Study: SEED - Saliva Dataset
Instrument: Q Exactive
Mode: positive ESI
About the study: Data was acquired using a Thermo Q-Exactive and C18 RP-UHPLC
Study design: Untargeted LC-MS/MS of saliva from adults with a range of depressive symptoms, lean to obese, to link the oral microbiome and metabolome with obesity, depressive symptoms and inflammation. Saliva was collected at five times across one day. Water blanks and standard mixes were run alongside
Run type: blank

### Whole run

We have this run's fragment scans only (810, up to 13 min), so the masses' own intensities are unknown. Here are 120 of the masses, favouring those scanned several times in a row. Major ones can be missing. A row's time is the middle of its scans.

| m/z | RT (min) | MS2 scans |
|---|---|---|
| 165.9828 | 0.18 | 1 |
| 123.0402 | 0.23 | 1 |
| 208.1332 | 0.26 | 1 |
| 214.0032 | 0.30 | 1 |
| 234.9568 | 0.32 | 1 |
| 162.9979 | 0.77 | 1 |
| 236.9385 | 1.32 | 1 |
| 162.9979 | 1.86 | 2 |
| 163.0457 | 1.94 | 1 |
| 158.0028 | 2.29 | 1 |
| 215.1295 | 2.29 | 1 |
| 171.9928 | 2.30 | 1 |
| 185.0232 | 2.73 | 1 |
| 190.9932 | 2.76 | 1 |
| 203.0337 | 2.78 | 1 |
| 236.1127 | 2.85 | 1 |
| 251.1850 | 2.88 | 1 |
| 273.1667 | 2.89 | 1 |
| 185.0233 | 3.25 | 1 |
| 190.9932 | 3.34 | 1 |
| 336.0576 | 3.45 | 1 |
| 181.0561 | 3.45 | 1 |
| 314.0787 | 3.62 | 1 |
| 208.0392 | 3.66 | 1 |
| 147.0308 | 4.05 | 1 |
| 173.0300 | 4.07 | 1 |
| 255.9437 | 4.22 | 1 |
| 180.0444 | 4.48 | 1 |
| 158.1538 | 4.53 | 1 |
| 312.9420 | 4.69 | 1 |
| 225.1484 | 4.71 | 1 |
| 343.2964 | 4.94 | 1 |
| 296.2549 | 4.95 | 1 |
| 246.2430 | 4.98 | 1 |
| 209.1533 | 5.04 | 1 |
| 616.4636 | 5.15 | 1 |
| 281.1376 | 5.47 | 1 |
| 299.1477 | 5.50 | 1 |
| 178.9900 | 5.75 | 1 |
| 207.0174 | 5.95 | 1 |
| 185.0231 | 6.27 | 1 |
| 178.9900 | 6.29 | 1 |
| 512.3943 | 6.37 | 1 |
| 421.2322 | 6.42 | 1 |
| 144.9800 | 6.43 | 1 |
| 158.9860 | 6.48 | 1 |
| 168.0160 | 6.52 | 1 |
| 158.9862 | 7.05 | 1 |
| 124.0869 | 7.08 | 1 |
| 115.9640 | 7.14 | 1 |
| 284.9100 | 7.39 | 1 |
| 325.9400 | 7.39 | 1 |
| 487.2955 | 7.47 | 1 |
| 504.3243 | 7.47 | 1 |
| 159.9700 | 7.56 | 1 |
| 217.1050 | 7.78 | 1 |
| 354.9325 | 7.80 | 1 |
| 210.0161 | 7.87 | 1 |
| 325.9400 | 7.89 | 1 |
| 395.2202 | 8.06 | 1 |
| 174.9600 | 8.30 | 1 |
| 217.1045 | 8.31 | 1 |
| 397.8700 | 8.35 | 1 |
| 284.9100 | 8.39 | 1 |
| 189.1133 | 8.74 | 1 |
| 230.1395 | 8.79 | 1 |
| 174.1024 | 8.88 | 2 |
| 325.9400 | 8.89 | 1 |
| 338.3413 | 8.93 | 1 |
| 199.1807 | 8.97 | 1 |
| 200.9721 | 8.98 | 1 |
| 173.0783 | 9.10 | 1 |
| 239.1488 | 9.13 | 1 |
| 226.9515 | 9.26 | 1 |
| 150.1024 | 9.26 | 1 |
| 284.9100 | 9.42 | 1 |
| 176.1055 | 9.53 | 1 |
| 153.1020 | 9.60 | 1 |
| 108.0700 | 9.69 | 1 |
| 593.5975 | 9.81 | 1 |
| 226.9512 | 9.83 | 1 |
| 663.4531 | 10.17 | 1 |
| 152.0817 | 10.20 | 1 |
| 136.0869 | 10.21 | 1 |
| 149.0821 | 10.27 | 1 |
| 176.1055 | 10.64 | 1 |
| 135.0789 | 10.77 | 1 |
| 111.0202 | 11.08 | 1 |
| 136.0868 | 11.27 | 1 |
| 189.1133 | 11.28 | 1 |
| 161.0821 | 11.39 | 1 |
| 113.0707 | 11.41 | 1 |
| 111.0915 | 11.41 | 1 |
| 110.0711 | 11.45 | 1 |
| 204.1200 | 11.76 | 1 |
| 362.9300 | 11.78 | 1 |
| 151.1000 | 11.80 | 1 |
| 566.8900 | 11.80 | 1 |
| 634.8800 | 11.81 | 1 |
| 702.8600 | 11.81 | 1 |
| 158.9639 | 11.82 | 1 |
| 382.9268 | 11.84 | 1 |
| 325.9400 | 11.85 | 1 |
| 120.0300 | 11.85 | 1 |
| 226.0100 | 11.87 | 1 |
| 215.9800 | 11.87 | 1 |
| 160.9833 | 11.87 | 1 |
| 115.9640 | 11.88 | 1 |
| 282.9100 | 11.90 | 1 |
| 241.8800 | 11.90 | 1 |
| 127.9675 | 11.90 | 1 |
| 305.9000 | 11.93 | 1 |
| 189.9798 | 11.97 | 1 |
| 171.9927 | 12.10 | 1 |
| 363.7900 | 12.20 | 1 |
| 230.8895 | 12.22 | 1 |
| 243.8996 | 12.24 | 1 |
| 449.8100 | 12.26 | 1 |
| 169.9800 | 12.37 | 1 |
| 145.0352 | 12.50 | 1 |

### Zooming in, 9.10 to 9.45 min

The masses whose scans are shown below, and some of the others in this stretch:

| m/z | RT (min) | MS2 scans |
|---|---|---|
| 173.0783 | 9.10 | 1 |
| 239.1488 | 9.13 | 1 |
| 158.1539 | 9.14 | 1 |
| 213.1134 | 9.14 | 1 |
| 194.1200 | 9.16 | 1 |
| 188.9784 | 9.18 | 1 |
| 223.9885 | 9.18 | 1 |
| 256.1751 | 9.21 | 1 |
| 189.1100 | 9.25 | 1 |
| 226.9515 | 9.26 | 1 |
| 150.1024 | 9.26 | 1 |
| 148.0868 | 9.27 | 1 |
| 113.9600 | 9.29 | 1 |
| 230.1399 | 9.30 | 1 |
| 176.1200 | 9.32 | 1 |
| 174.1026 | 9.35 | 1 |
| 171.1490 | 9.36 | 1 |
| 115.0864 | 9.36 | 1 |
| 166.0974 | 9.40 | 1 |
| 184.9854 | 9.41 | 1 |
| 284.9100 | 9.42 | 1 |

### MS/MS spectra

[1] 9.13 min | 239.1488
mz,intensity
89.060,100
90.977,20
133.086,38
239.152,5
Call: [M+H]+ of C10H22O6, probably pentaethylene glycol, OCCOCCOCCOCCOCCO. Class: Organooxygen compounds.
Ranked candidates for C10H22O6 [M+H]+:
  pentaethylene glycol, OCCOCCOCCOCCOCCO, p=88%
  not listed, p=12%
Annotated peaks:
  133.086: C6H13O3+ (*CCOCCOCCO)
  89.060: C4H9O2+ (*CCOCCO)

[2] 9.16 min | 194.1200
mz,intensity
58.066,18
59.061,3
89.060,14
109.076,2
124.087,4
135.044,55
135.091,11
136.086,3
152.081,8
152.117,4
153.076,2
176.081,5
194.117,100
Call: Likely formula C11H15NO2 ([M+H]+, ion C11H16NO2+).
Annotated peaks:
  194.117: precursor
  135.044: C8H7O2+ (loss of C3H9N)
  58.066: C3H8N+

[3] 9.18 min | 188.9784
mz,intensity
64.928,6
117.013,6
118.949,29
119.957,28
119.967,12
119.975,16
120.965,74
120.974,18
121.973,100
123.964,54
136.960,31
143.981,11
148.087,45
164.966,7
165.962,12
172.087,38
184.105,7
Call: Reads as inorganic or metal-containing ion.

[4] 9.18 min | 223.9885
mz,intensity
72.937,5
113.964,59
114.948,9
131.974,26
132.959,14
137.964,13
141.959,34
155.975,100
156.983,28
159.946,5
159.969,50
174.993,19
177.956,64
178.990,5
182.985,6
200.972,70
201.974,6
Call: Reads as inorganic or metal-containing ion.

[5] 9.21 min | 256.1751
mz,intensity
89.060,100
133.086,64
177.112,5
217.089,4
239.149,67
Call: Elutes with scan 1, and together they fit one molecule, C10H22O6, as [M+H]+ there and [M+NH4]+ here. Likely pentaethylene glycol, OCCOCCOCCOCCOCCO or a close isomer (C10H22O6, [M+NH4]+). Class: Organooxygen compounds.
Ranked candidates for C10H22O6 [M+NH4]+:
  pentaethylene glycol, OCCOCCOCCOCCOCCO, p=46%
  not listed, p=54%
Annotated peaks:
  239.149: C10H23O6+ (loss of NH3)
  177.112: C8H17O4+
  133.086: C6H13O3+
  89.060: C4H9O2+

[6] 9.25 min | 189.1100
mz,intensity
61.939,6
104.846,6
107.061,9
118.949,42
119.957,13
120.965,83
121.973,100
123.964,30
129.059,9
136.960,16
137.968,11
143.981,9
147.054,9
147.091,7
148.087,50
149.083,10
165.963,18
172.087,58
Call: Not annotated.

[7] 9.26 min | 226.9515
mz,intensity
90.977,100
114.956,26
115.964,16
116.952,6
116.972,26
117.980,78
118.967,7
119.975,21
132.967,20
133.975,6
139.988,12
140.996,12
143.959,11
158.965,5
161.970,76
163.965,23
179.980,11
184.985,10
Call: Reads as salt cluster ion.

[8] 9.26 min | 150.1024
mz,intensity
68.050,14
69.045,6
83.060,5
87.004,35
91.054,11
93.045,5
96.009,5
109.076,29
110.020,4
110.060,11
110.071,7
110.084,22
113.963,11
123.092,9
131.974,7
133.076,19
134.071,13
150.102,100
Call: Ion formula C8H12N3+; adduct and structure open.
Annotated peaks:
  150.102: precursor
  134.071: C7H8N3+ (loss of CH4)
  133.076: C8H9N2+ (loss of NH3)
  123.092: C7H11N2+ (loss of HCN)
  110.071: C5H8N3+ (loss of C3H4)
  109.076: C6H9N2+ (loss of C2H3N)
  93.045: C5H5N2+ (loss of C3H7N)
  91.054: C7H7+ (loss of CH5N3)
  83.060: C4H7N2+ (loss of C4H5N)
  69.045: C3H5N2+ (loss of C5H7N)
  68.050: C4H6N+ (loss of C4H6N2)

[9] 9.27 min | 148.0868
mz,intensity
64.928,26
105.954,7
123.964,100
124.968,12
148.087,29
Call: Ion formula C8H10N3+; adduct and structure open. A better scan would help confirm this. Some main peaks are unassigned, so the spectrum may be mixed.

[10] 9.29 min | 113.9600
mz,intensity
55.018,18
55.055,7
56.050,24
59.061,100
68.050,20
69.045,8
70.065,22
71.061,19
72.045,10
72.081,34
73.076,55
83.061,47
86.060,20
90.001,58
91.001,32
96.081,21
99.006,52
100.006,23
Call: No confident match or formula.

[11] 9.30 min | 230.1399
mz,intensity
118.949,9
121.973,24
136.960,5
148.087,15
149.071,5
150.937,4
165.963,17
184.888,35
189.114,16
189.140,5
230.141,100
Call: Ion formula probably C12H16N5+. Another ion of the same compound would help confirm this.

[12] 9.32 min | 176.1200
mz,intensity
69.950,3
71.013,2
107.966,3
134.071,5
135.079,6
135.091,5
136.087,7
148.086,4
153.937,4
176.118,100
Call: Ion formula probably C10H14N3+.
Annotated peaks:
  176.118: precursor
  148.086: C8H10N3+ (loss of C2H4)
  136.087: C7H10N3+ (loss of C3H4)
  135.091: C8H11N2+ (loss of C2H3N)
  135.079: C7H9N3+•
  134.071: C7H8N3+ (loss of C3H6)

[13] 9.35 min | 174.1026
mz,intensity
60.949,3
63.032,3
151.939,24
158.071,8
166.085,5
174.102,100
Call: Ion formula probably C10H12N3+. A better scan would help confirm this.

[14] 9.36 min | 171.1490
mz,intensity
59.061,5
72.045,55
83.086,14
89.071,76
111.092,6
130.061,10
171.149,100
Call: Likely formula C9H18N2O ([M+H]+, ion C9H19N2O+).
Ranked candidates for C9H18N2O [M+H]+:
  3-Cyclohexyl-1,1-dimethylurea, CN(C)C(=O)NC1CCCCC1, p=23%
  not listed, p=77%
Annotated peaks:
  171.149: precursor
  111.092: C6H11N2+ (loss of C3H8O)
  89.071: C3H9N2O+ (loss of C6H10)
  83.086: C6H11+ (loss of C3H8N2O)
  72.045: C3H6NO+ (loss of C6H13N)
  59.061: C2H7N2+

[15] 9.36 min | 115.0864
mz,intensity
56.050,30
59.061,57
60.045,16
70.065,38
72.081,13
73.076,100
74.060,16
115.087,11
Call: Likely formula C5H10N2O ([M+H]+, ion C5H11N2O+).
Ranked candidates for C5H10N2O [M+H]+:
  N-(1-aminopropylidene)acetamide, CCC(N)=NC(C)=O, p=8%
  N-ethanimidoyl-N-methylacetamide, CC(=N)N(C)C(C)=O, p=5%
  not listed, p=87%
Annotated peaks:
  115.087: precursor
  74.060: C3H8NO+ (loss of C2H3N)
  73.076: C3H9N2+ (loss of C2H2O)
  72.081: C4H10N+ (loss of HNCO)
  70.065: C4H8N+ (loss of CH3NO)
  60.045: C2H6NO+ (loss of C3H5N)
  59.061: C2H7N2+ (loss of C3H4O)
  56.050: C3H6N+ (loss of C2H5NO)

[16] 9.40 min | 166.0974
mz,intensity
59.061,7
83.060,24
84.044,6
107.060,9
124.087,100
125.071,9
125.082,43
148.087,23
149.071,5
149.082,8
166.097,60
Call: Likely formula C8H11N3O ([M+H]+, ion C8H12N3O+).
Ranked candidates for C8H11N3O [M+H]+:
  N-(2,5-dimethylpyrimidin-4-yl)acetamide, CC(=O)Nc1nc(C)ncc1C (in silico), p=9%
  CC(=O)Nc1cnc(C)nc1C (in silico), p=4%
  CC(=O)Nc1nc(C)cnc1C (in silico), p=4%
  not listed, p=83%
Annotated peaks:
  166.097: precursor
  149.071: C8H9N2O+ (loss of NH3)
  148.087: C8H10N3+ (loss of H2O)
  125.071: C6H9N2O+ (loss of C2H3N)
  124.087: C6H10N3+ (loss of C2H2O)
  107.060: C6H7N2+ (loss of C2H5NO)
  84.044: C4H6NO+ (loss of C4H6N2)
  83.060: C4H7N2+ (loss of C4H5NO)
  59.061: C2H7N2+

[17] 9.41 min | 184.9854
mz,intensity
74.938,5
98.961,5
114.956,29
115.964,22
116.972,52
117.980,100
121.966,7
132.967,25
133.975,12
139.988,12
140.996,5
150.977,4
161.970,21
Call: Reads as inorganic or metal-containing ion.

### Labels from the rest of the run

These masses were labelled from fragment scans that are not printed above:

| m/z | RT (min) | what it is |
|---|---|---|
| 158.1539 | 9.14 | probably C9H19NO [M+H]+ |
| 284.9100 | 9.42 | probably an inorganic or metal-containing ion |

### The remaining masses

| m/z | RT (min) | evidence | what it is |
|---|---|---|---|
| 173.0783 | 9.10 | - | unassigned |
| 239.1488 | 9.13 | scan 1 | likely pentaethylene glycol, C10H22O6 [M+H]+, usually a lab contaminant |
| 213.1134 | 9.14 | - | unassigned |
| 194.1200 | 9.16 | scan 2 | probably C11H15NO2 [M+H]+ |
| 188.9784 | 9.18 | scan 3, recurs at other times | probably an inorganic or metal-containing ion (perhaps background, or a peak's tail) |
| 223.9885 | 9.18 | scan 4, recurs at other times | probably an inorganic or metal-containing ion (perhaps background, or a peak's tail) |
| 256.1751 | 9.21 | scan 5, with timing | probably [M+NH4]+ of the molecule that gives 239.1488 (likely pentaethylene glycol), usually a lab contaminant |
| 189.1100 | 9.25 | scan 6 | unassigned |
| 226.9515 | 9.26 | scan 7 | probably a salt cluster ion |
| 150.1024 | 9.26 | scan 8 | C8H12N3+ |
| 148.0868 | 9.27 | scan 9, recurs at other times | probably C8H10N3+ (the spectrum may be mixed) (perhaps background, or a peak's tail) |
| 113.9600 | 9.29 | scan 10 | unassigned |
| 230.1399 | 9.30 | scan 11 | tentatively C12H16N5+ |
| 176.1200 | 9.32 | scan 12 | tentatively C10H14N3+ |
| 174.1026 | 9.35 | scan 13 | tentatively C10H12N3+ |
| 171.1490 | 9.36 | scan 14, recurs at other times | probably C9H18N2O [M+H]+ (perhaps background, or a peak's tail) |
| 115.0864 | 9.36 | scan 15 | probably C5H10N2O [M+H]+ |
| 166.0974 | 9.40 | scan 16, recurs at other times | probably C8H11N3O [M+H]+ (perhaps background, or a peak's tail) |
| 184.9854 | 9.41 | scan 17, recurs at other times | probably an inorganic or metal-containing ion (perhaps background, or a peak's tail) |

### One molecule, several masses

- At 9.13 min, 2 masses probably come from one molecule, likely pentaethylene glycol (C10H22O6), usually a lab contaminant: 239.1488 [M+H]+ and 256.1751 [M+NH4]+.